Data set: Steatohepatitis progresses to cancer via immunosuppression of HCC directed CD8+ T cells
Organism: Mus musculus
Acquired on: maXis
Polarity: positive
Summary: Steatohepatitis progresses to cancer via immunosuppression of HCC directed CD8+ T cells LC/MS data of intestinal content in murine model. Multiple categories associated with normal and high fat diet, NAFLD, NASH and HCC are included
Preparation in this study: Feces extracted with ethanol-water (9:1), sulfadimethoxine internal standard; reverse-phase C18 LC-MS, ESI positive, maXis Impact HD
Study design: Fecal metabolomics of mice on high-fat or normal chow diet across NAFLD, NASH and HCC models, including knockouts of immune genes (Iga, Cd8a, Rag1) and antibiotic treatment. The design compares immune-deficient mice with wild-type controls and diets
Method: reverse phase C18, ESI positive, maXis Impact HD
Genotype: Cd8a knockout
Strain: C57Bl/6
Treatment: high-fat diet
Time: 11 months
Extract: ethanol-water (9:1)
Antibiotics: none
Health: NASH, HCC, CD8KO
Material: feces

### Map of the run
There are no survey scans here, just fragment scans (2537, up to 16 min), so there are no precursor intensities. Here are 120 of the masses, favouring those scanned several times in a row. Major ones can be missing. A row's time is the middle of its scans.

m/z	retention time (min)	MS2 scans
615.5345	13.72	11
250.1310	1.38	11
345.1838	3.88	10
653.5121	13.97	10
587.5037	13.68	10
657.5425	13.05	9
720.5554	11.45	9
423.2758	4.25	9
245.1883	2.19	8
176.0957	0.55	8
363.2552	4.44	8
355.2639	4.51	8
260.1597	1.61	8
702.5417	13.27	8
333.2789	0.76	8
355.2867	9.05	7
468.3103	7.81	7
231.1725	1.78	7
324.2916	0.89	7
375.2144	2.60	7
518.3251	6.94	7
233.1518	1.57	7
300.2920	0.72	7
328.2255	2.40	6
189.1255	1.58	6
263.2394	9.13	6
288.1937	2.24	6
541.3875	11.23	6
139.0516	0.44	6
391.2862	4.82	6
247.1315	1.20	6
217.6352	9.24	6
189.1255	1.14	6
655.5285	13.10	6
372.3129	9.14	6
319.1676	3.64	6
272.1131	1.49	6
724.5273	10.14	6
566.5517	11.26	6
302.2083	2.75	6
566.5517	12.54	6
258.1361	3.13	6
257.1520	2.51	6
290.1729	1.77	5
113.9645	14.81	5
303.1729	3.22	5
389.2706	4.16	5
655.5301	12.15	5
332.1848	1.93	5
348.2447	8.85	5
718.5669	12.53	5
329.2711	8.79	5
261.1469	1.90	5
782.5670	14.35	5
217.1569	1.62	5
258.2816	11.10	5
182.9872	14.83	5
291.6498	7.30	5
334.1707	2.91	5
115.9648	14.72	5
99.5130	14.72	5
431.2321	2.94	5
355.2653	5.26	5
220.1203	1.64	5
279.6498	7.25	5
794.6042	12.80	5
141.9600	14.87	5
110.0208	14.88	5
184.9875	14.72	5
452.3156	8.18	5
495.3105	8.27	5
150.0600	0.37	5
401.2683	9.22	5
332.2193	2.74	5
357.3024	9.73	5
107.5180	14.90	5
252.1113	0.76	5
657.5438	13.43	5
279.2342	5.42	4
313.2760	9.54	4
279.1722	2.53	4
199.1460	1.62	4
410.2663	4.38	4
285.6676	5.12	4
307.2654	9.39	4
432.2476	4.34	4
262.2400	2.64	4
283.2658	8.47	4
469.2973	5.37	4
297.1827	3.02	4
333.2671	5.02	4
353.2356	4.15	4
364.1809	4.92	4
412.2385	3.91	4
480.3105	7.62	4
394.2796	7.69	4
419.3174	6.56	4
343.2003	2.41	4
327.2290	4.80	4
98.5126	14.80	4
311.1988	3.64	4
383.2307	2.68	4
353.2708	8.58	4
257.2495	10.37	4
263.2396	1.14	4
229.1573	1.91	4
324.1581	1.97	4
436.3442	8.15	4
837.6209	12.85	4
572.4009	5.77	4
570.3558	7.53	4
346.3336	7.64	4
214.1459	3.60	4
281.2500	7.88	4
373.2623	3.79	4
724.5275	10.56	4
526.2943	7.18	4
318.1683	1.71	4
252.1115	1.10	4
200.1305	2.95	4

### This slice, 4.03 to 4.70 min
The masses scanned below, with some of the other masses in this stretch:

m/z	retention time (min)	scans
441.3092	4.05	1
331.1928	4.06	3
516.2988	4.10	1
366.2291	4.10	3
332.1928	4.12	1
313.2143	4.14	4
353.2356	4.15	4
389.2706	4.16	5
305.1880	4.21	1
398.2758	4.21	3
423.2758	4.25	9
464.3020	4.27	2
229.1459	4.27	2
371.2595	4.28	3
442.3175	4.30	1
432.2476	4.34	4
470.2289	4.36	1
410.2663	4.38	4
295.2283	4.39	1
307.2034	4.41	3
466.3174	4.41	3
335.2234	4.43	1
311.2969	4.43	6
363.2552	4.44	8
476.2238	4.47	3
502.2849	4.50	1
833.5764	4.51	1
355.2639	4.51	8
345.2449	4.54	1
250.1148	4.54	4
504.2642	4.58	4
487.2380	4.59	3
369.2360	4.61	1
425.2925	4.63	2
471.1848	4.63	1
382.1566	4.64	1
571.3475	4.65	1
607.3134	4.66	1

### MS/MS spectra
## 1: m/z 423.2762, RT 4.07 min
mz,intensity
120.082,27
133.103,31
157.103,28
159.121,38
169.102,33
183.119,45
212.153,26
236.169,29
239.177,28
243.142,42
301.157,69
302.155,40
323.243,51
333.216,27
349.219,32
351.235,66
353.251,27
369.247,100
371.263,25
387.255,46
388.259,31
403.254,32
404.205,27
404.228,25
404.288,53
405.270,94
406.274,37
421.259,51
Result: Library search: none. No confident formula. Mass differences fit 2 H2O to 387.255, 3 H2O to 369.247. By mass alone: 133.103 C10H13+, 120.082 C8H10N+.

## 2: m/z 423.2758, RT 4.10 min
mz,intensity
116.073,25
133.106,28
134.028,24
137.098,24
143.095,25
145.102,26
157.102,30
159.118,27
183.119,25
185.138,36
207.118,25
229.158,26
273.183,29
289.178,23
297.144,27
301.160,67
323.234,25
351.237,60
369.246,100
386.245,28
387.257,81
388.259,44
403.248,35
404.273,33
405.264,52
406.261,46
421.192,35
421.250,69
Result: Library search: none. No confident formula. Mass differences fit H2O to 405.264, 2 H2O to 387.257, 3 H2O to 369.246. By mass alone: 159.118 C12H15+, 157.102 C12H13+, 145.102 C11H13+, 137.098 C9H13O+.

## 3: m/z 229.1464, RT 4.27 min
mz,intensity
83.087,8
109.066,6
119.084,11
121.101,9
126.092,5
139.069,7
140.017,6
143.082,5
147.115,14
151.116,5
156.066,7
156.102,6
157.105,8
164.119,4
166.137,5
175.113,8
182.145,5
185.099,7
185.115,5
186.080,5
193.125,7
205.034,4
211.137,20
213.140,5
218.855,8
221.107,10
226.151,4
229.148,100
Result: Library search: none. No confident formula. Mass differences fit H2O to 211.137, 2 H2O to 193.125. By mass alone: 83.087 C6H11+.

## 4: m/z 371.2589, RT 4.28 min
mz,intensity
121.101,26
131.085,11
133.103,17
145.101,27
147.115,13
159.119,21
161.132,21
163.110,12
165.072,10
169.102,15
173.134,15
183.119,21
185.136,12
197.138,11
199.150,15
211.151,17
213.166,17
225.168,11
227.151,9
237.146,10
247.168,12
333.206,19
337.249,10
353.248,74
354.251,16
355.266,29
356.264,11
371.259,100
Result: Composition C24H35O3+; not identified further. Class: Steroids and steroid derivatives.
Peaks: m/z 371.259 C24H35O3+ precursor | m/z 353.248 C24H33O2+ (H2O lost) | m/z 247.168 C16H23O2+ | m/z 213.166 C16H21+ | m/z 211.151 C16H19+ | m/z 199.150 C15H19+ | m/z 173.134 C13H17+ | m/z 169.102 C13H13+ | m/z 161.132 C12H17+ | m/z 145.101 C11H13+ | m/z 133.103 C10H13+ | m/z 131.085 C10H11+ | m/z 121.101 C9H13+

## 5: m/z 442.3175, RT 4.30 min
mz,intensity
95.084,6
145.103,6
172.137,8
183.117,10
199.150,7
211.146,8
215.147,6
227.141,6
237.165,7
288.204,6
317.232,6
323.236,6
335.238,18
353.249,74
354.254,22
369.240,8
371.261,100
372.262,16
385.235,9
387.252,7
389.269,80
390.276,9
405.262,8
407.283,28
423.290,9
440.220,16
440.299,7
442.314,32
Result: [M+NH4]+ of C24H40O6; best candidate, uncertain: CC(CCC(=O)O)C1CCC2C3C(O)C(O)C4CC(O)CCC4(C)C3CC(O)C12C. Class: Steroids and steroid derivatives.
Ranked candidates for C24H40O6 [M+NH4]+: 63% CC(CCC(=O)O)C1CCC2C3C(O)C(O)C4CC(O)CCC4(C)C3CC(O)C12C | 4% CC(CCC(=O)O)C1CCC2C3C(O)CC4(O)CC(O)CCC4(C)C3CC(O)C12C | 3% 2b-Hydroxycholate, CC(CCC(=O)O)C1CCC2C3C(O)CC4CC(O)C(O)CC4(C)C3CC(O)C12C | 30% other
Peaks: m/z 442.314 C24H44NO6+ precursor | m/z 407.283 C24H39O5+ (H2O + NH3 lost) | m/z 389.269 C24H37O4+ (2 H2O + NH3 lost) | m/z 371.261 C24H35O3+ | m/z 353.249 C24H33O2+ | m/z 323.236 C23H31O+ | m/z 317.232 C17H33O5+ | m/z 237.165 C18H21+ | m/z 199.150 C15H19+ | m/z 183.117 C14H15+ | m/z 145.103 C11H13+

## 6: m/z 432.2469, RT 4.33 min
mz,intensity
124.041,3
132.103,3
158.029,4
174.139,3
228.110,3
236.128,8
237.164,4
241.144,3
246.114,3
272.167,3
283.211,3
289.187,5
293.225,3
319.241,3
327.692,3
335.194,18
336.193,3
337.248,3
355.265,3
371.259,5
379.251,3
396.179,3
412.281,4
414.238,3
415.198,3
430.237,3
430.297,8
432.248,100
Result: Ion formula probably C21H35N3NaO5+. A better scan would help confirm this.
Peaks: m/z 432.248 C21H35N3NaO5+ precursor | m/z 414.238 C21H33N3NaO4+ (H2O lost) | m/z 335.194 C16H28N2NaO4+ (C5H7NO lost) | m/z 319.241 C19H31N2O2+ | m/z 289.187 C15H26N2NaO2+ | m/z 272.167 C17H22NO2+ | m/z 246.114 C14H16NO3+ | m/z 228.110 C11H15N3NaO+ | m/z 132.103 C6H14NO2+ | m/z 124.041 C6H6NO2+

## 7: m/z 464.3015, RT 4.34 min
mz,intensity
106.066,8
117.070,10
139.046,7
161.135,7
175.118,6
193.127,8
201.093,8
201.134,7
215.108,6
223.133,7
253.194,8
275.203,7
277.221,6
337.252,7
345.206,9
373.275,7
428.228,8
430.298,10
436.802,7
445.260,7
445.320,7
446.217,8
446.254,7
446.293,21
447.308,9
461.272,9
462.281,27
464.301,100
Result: Ion formula probably C26H42NO6+. Another ion of the same compound would help confirm this.

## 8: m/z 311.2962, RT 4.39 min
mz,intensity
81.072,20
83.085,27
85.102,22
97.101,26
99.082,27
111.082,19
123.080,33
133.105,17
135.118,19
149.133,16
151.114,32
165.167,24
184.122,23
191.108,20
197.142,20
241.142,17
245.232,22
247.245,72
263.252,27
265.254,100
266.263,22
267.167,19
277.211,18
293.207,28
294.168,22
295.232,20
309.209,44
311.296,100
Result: Tentatively the lipid FA 18:1 ethyl ester (C20H38O2, [M+H]+). Much of the strong signal is not assigned to this ion.

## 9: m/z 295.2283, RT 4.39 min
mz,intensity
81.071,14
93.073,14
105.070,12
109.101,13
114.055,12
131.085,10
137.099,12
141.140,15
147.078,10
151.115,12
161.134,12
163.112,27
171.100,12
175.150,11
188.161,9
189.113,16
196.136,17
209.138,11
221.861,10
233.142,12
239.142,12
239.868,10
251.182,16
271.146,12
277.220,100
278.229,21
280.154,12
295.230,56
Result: Composition C18H31O3+; not identified further.

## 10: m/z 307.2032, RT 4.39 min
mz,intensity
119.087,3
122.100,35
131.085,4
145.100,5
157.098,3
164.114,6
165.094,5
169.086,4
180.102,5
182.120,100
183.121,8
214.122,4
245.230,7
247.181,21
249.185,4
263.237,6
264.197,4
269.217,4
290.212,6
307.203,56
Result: C17H27N2O3+; most likely C17H26N2O3 as [M+H]+. No structure assigned. A better scan would help confirm this.
Peaks: m/z 307.203 C17H27N2O3+ precursor | m/z 264.197 C16H26NO2+ (HNCO lost) | m/z 247.181 C15H23N2O+ (C2H4O2 lost) | m/z 182.120 C10H16NO2+ | m/z 180.102 C10H14NO2+ | m/z 169.086 C9H13O3+ | m/z 131.085 C10H11+

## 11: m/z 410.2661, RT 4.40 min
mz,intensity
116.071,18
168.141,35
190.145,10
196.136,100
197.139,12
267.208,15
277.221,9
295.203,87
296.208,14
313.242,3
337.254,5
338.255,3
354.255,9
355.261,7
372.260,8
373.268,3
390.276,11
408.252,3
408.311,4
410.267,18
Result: C21H36N3O5+; most likely C21H35N3O5 as [M+H]+. No structure assigned. Class: Carboxylic acids and derivatives.
Peaks: m/z 410.267 C21H36N3O5+ precursor | m/z 355.261 C19H35N2O4+ (C2HNO lost) | m/z 295.203 C16H27N2O3+ | m/z 267.208 C15H27N2O2+ | m/z 196.136 C11H18NO2+ | m/z 190.145 C9H20NO3+ | m/z 168.141 C10H18NO+ | m/z 116.071 C5H10NO2+

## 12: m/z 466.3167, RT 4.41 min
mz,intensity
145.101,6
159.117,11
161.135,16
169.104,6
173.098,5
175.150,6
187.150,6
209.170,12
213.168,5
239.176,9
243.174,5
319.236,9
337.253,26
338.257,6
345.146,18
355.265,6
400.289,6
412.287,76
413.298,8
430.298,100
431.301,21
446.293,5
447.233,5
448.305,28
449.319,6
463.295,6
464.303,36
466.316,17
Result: Composition C26H44NO6+; not identified further. Class: Steroids and steroid derivatives.
Peaks: m/z 466.316 C26H44NO6+ precursor | m/z 448.305 C26H42NO5+ (H2O lost) | m/z 430.298 C26H40NO4+ (2 H2O lost) | m/z 412.287 C26H38NO3+ (3 H2O lost) | m/z 400.289 C25H38NO3+ | m/z 355.265 C24H35O2+ | m/z 337.253 C24H33O+ | m/z 243.174 C17H23O+ | m/z 187.150 C14H19+ | m/z 175.150 C13H19+ | m/z 173.098 C12H13O+ | m/z 159.117 C12H15+ | m/z 145.101 C11H13+

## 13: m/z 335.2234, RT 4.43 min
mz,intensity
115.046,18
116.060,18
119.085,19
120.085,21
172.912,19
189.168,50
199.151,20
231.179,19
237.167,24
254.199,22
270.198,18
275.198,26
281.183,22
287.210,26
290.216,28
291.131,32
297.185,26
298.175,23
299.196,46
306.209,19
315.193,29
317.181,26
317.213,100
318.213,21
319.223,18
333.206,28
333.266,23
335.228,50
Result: Composition C20H31O4+; not identified further. Much of the strong signal is not assigned to this ion.

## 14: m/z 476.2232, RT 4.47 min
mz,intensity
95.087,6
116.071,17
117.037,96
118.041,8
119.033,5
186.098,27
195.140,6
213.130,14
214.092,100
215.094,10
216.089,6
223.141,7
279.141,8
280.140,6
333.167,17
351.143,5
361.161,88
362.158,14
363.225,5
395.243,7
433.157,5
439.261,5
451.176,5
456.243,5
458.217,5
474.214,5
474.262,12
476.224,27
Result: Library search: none. No confident formula. By mass alone: 116.071 C5H10NO2+, 95.087 C7H11+.

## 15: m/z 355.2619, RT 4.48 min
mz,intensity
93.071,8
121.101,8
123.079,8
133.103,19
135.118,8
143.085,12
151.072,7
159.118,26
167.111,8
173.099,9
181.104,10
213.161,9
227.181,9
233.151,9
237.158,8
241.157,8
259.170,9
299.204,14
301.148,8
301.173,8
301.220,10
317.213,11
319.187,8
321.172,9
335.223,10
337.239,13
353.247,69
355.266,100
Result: Composition C24H35O2+; not identified further. A better scan would help confirm this.

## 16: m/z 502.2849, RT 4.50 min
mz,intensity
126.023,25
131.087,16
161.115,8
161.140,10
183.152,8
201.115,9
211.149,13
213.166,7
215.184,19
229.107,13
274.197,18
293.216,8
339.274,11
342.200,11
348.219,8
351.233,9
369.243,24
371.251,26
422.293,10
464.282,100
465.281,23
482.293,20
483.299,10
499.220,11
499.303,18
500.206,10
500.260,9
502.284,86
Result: Ion formula probably C26H40N5O3S+. A better scan would help confirm this.

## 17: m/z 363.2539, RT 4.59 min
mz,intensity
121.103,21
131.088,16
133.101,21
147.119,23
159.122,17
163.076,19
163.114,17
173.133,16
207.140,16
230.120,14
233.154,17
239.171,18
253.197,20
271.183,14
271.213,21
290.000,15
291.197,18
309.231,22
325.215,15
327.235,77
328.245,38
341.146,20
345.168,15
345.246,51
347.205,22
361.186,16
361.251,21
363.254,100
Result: Composition C22H35O4+; not identified further.

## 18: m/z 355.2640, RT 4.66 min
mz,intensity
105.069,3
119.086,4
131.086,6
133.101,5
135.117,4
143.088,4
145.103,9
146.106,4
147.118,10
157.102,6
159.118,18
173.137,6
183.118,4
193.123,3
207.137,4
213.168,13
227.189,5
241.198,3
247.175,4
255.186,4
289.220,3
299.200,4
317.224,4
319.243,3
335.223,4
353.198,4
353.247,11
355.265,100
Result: Composition C24H35O2+; not identified further.
Peaks: m/z 355.265 C24H35O2+ precursor | m/z 319.243 C24H31+ (2 H2O lost) | m/z 299.200 C20H27O2+ (C4H8 lost) | m/z 289.220 C19H29O2+ (C5H6 lost) | m/z 241.198 C18H25+ | m/z 207.137 C13H19O2+ | m/z 193.123 C12H17O2+ | m/z 183.118 C14H15+ | m/z 159.118 C12H15+ | m/z 157.102 C12H13+ | m/z 147.118 C11H15+ | m/z 145.103 C11H13+ | m/z 135.117 C10H15+ | m/z 133.101 C10H13+ | m/z 131.086 C10H11+ | m/z 119.086 C9H11+ | m/z 105.069 C8H9+

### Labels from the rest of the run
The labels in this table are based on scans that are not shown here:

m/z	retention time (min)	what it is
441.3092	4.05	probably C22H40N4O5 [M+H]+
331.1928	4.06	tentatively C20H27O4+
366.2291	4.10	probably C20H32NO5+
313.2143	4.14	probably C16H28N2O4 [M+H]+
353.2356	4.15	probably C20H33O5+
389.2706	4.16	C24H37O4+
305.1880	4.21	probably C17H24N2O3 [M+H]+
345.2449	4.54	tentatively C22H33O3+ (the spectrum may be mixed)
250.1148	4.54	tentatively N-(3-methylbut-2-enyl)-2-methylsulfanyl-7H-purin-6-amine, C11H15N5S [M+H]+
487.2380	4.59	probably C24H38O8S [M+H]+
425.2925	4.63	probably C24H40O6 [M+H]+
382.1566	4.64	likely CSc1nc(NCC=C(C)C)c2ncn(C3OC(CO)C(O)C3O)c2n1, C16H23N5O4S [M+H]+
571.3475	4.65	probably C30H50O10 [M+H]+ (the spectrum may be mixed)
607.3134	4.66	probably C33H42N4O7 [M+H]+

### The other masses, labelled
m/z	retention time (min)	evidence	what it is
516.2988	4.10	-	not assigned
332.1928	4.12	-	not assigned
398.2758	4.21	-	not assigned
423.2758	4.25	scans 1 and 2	not assigned
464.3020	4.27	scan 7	tentatively C26H42NO6+
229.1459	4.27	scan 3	not assigned
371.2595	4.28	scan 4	C24H35O3+
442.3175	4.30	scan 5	tentatively CC(CCC(=O)O)C1CCC2C3C(O)C(O)C4CC(O)CCC4(C)C3CC(O)C12C, C24H40O6 [M+NH4]+
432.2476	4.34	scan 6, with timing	probably [M+Na]+ of the molecule that gives 410.2663 (C21H35N3O5)
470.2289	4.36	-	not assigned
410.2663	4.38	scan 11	probably C21H35N3O5 [M+H]+
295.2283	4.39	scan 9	probably C18H31O3+
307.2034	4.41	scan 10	probably C17H26N2O3 [M+H]+
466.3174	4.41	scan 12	C26H44NO6+
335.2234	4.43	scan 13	probably C20H31O4+ (the spectrum may be mixed)
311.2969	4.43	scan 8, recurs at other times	tentatively FA 18:1 ethyl ester, C20H38O2 [M+H]+ (the spectrum may be mixed) (perhaps background, or a peak's tail)
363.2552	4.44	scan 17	probably C22H35O4+
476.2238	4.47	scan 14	not assigned
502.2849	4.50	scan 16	tentatively C26H40N5O3S+
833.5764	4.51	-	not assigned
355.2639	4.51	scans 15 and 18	probably C24H35O2+
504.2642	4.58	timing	probably [M+NH4]+ of the molecule that gives 487.2380 (C24H38O8S)
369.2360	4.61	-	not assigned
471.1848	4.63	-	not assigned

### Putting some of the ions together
- At 4.38 min, 2 masses probably come from one molecule, C21H35N3O5: 410.2663 [M+H]+ and 432.2476 [M+Na]+.
- At 4.59 min, 2 masses probably come from one molecule, C24H38O8S: 487.2380 [M+H]+ and 504.2642 [M+NH4]+.